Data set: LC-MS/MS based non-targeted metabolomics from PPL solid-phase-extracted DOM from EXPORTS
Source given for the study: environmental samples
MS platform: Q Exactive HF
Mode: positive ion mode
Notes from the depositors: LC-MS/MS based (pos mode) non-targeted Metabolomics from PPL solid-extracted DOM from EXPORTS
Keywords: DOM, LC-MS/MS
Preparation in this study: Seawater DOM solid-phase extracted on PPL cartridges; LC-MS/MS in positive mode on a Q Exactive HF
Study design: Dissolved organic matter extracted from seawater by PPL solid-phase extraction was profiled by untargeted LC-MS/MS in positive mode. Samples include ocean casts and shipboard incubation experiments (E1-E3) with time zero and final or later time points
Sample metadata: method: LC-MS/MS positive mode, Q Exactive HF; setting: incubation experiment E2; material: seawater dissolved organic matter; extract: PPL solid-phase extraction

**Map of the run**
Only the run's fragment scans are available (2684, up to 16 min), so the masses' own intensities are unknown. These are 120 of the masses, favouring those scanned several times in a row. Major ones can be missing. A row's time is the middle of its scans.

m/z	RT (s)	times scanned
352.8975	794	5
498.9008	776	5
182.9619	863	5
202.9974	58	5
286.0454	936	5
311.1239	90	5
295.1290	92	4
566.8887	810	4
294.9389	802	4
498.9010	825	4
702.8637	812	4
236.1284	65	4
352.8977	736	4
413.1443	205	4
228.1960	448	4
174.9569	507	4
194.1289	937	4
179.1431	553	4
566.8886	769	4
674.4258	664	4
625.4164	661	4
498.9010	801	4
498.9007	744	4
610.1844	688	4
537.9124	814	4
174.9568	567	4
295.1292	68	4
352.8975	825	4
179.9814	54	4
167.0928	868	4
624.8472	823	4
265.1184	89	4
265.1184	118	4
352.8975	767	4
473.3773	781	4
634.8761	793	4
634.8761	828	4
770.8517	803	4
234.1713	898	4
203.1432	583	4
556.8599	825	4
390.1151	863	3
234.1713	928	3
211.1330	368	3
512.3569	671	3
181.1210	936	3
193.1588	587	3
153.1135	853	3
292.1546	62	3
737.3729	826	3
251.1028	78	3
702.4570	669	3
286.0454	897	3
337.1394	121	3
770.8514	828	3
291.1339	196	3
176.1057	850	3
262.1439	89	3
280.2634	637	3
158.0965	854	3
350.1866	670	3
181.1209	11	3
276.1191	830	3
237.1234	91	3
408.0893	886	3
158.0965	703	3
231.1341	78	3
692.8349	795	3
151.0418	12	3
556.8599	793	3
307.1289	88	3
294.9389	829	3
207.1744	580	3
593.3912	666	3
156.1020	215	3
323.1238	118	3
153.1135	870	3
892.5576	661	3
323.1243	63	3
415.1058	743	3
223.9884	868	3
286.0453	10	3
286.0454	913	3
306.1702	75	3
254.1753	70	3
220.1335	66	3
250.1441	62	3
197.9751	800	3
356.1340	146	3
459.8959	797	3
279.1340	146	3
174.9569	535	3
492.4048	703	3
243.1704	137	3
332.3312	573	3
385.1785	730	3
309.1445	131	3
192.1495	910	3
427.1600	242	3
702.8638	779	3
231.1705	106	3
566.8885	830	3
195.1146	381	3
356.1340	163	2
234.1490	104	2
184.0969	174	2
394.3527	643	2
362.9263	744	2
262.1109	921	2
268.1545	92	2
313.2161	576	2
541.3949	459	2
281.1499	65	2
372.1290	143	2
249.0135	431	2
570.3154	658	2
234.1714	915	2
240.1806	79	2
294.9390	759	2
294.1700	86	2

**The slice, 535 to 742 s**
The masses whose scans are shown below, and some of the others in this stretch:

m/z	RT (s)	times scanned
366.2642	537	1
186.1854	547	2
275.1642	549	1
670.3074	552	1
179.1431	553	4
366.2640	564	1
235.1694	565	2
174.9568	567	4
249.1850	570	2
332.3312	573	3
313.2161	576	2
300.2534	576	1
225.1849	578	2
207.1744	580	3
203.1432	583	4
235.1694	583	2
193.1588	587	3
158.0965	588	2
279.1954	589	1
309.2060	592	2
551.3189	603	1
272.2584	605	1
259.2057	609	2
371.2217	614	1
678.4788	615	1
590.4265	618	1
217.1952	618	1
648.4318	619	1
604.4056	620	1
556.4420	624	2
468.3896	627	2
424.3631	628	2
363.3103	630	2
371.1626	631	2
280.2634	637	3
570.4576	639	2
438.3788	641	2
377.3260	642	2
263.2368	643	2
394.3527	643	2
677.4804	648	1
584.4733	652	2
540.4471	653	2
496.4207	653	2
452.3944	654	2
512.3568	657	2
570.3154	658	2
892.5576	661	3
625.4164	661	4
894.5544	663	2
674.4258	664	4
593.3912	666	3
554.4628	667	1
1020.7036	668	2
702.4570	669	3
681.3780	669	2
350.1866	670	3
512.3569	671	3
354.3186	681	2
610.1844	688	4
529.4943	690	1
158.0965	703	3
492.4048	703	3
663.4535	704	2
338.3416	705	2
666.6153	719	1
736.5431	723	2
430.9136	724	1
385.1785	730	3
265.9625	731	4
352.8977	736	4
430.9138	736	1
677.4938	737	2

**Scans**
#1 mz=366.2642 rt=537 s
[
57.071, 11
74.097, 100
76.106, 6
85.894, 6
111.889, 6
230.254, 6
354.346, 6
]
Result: Fragment formulas: 74.097 C4H12N+, 57.071 C4H9+. Ion formula C21H36NO4+; adduct and structure open. (p = 0.95)

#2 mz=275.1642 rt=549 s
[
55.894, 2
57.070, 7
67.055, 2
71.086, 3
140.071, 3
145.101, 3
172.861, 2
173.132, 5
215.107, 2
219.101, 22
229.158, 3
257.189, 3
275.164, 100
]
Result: Ion formula C17H23O3+; adduct and structure open. (p = 0.95)

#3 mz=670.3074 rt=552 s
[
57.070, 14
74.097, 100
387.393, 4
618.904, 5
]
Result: Low-mass fragments fit 74.097 C4H12N+, 57.070 C4H9+.

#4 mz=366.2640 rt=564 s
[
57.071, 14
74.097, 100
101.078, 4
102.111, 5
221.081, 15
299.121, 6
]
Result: Assigned ions: 74.097 C4H12N+, 57.071 C4H9+. Ion formula C21H36NO4+; adduct and structure open. (p = 0.99)

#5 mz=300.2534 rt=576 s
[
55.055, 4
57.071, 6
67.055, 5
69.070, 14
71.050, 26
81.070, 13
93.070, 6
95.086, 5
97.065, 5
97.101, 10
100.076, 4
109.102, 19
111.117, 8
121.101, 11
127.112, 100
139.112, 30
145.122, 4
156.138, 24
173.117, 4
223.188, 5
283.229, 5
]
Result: Ion formula C17H34NO3+; adduct and structure open. (p = 1.00)

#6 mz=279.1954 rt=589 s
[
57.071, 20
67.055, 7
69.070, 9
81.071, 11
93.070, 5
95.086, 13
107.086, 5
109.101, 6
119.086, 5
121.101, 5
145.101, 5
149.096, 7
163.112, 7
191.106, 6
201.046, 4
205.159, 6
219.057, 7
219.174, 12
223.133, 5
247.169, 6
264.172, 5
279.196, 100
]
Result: Ion formula C17H27O3+; adduct and structure open. (p = 1.00)

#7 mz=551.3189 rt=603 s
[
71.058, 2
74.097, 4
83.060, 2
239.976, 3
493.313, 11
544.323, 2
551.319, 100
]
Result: Ion formula C28H48NaO9+; adduct and structure open. Another ion of the same compound would help confirm this.

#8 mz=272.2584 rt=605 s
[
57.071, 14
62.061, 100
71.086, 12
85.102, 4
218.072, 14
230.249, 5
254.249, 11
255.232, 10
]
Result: NAE 14:0, C16H33NO2, [M+H]+; N-acylethanolamine by its class-specific fragments.

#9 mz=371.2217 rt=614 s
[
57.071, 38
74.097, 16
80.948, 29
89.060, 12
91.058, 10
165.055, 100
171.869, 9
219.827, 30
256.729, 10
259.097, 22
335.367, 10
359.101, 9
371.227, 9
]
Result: Low-mass fragments fit 89.060 C4H9O2+, 74.097 C4H12N+.

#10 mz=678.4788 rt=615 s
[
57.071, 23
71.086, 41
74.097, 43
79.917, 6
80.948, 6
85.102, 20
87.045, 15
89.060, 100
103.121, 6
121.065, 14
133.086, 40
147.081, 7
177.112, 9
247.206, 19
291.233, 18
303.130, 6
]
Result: Fragments: 133.086 C6H13O3+, 89.060 C4H9O2+, 71.086 C5H11+, 57.071 C4H9+. Ion formula C35H68NO11+; adduct and structure open. (p = 0.99) Class: Phenol ethers.

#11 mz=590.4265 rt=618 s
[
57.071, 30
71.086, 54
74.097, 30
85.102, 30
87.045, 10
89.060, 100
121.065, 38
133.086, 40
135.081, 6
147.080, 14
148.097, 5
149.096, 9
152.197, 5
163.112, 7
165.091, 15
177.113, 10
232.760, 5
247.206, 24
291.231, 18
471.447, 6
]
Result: Assigned ions: 121.065 C8H9O+, 71.086 C5H11+, 57.071 C4H9+. Ion formula C31H60NO9+; adduct and structure open. (p = 1.00) Class: Phenol ethers.

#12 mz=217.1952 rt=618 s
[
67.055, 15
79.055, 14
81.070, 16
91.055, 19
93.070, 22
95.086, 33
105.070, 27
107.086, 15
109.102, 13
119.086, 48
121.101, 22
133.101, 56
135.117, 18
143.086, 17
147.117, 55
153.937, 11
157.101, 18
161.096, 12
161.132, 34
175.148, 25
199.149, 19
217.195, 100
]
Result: Ion formula C16H25+; adduct and structure open. (p = 1.00)

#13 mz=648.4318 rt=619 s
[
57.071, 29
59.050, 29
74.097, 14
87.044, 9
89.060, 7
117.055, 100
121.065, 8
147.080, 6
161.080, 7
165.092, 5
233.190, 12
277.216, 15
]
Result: Fragments: 117.055 C5H9O3+, 57.071 C4H9+. C33H62NO11+; most likely C33H58O11 as [M+NH4]+. No structure assigned. (p = 0.97). Class: Benzene and substituted derivatives.
Ranked candidates for C33H58O11 [M+NH4]+: 0.19 COC(=O)COCCOCCOCCOCCOCCOCCOCCOCCOc1ccc(C(C)(C)CC(C)(C)C)cc1 (in silico); 0.04 CCCCCCCCc1ccc(OCCOCCOCCOCCOCCOCCOCCOCCOCC(=O)OC)cc1; 0.77 other

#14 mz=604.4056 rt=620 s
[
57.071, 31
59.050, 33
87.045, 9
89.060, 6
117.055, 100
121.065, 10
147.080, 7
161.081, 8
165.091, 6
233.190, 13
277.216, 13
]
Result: C31H58NO10+; most likely C31H54O10 as [M+NH4]+. No structure assigned. (p = 0.99). Class: Benzene and substituted derivatives.
Ranked candidates for C31H54O10 [M+NH4]+: 0.17 COC(=O)COCCOCCOCCOCCOCCOCCOCCOc1ccc(C(C)(C)CC(C)(C)C)cc1 (in silico); 0.10 CCCCCCCCc1ccc(OCCOCCOCCOCCOCCOCCOCCOCC(=O)OC)cc1; 0.73 other

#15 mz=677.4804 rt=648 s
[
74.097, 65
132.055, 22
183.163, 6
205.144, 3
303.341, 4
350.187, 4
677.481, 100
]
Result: Ion formula probably C34H70NaO11+. Another ion of the same compound would help confirm this.

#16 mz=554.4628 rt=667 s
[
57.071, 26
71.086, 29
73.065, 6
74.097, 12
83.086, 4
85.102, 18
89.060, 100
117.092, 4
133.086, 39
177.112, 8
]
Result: [M+NH4]+ of C29H60O8; a weak lead is CCCCCCCCCCCCCCCOCCOCCOCCOCCOCCOCCOCCO or something close to it. (p = 0.64) Class: Organooxygen compounds.

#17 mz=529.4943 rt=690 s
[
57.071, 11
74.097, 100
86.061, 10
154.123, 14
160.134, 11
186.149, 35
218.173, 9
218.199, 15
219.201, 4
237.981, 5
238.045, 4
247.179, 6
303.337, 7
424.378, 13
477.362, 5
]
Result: Low-mass fragments fit 160.134 C8H18NO2+, 154.123 C9H16NO+, 86.061 C4H8NO+, 74.097 C4H12N+.

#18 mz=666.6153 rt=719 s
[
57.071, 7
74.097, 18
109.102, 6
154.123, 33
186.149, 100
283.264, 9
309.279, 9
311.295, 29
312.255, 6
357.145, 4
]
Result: Low-mass fragments fit 154.123 C9H16NO+, 109.102 C8H13+, 74.097 C4H12N+. Tentative formulas, best first: C40H80N3O4+ 0.09.

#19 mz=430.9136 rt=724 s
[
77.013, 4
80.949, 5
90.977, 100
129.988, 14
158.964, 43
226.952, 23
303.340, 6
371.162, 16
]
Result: Reads as salt cluster ion. (p = 0.84)

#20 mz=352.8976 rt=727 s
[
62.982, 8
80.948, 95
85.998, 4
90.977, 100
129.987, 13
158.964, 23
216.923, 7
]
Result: Reads as inorganic or metal-containing ion. (p = 0.80)

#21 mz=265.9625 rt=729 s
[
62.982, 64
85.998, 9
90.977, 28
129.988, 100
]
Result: Reads as inorganic or metal-containing ion. (p = 0.80)

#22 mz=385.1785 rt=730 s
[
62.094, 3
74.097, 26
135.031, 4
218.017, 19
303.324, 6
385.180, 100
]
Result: Low-mass fragments fit 135.031 C5H3N4O+, 74.097 C4H12N+.

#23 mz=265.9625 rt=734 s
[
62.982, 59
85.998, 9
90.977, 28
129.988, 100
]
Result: Reads as inorganic or metal-containing ion. (p = 0.80)

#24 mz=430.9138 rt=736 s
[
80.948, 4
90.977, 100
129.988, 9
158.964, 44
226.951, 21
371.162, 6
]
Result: Reads as salt cluster ion. (p = 0.84)

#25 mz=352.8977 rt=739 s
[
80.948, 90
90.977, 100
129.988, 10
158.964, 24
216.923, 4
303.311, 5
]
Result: Reads as inorganic or metal-containing ion. (p = 0.80)

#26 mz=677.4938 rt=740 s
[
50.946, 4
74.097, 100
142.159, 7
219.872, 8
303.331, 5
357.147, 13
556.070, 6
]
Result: Low-mass fragments fit 142.159 C9H20N+, 74.097 C4H12N+.

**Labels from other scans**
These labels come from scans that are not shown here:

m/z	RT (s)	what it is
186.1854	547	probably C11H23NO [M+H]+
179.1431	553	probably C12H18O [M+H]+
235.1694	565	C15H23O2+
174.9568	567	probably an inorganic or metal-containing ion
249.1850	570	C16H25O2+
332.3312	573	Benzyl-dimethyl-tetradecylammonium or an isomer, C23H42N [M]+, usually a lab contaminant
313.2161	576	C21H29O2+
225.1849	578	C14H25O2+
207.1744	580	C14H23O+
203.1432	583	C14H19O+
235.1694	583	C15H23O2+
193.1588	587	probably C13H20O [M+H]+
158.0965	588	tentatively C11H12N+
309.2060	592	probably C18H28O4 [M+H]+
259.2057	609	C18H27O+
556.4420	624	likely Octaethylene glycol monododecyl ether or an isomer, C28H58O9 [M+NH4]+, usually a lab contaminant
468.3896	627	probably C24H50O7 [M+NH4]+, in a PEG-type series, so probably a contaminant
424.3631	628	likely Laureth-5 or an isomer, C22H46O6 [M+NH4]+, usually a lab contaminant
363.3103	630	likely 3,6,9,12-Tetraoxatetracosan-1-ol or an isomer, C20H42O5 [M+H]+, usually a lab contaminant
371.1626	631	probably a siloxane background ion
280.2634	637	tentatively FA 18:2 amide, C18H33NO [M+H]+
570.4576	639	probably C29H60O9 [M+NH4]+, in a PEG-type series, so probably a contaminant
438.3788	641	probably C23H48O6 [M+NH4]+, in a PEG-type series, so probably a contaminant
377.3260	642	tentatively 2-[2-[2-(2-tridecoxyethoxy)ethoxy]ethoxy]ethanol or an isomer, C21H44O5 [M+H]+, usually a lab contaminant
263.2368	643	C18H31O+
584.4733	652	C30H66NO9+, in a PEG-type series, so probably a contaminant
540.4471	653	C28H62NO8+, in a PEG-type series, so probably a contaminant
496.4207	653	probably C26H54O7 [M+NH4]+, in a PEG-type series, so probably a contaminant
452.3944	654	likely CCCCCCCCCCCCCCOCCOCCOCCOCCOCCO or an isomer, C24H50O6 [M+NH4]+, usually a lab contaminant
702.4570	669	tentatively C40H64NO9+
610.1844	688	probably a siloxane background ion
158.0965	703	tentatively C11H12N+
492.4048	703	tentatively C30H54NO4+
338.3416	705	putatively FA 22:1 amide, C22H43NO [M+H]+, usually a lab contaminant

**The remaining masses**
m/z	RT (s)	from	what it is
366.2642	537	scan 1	C21H36NO4+
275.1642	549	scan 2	C17H23O3+
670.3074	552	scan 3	not assigned
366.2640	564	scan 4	C21H36NO4+
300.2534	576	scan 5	C17H34NO3+
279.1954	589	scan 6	C17H27O3+
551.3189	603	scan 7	probably C28H48NaO9+
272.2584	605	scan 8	NAE 14:0, C16H33NO2 [M+H]+
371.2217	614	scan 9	not assigned
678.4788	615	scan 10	C35H68NO11+
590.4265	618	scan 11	C31H60NO9+
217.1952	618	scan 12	C16H25+
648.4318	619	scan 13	probably C33H58O11 [M+NH4]+
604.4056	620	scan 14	probably C31H54O10 [M+NH4]+
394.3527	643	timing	probably [M+NH4]+ of the molecule that gives 377.3260 (C21H44O5), usually a lab contaminant
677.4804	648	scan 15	tentatively C34H70NaO11+
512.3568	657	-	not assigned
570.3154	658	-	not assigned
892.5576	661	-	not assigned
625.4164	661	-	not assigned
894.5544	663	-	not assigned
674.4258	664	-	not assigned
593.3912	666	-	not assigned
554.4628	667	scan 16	tentatively CCCCCCCCCCCCCCCOCCOCCOCCOCCOCCOCCOCCO or an isomer, C29H60O8 [M+NH4]+, usually a lab contaminant
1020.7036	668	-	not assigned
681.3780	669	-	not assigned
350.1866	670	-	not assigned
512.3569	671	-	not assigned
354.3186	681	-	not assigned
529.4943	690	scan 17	not assigned
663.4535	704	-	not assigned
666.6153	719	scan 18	not assigned
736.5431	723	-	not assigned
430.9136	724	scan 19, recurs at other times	probably a salt cluster ion (perhaps background, or a peak's tail)
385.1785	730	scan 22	not assigned
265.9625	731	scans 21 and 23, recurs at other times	probably an inorganic or metal-containing ion (perhaps background, or a peak's tail)
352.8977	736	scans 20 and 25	probably an inorganic or metal-containing ion
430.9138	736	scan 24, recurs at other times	probably a salt cluster ion (perhaps background, or a peak's tail)
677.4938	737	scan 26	not assigned

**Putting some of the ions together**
- At 642 s, 2 masses probably come from one molecule, tentatively 2-[2-[2-(2-tridecoxyethoxy)ethoxy]ethoxy]ethanol or an isomer (C21H44O5), usually a lab contaminant: 377.3260 [M+H]+ and 394.3527 [M+NH4]+.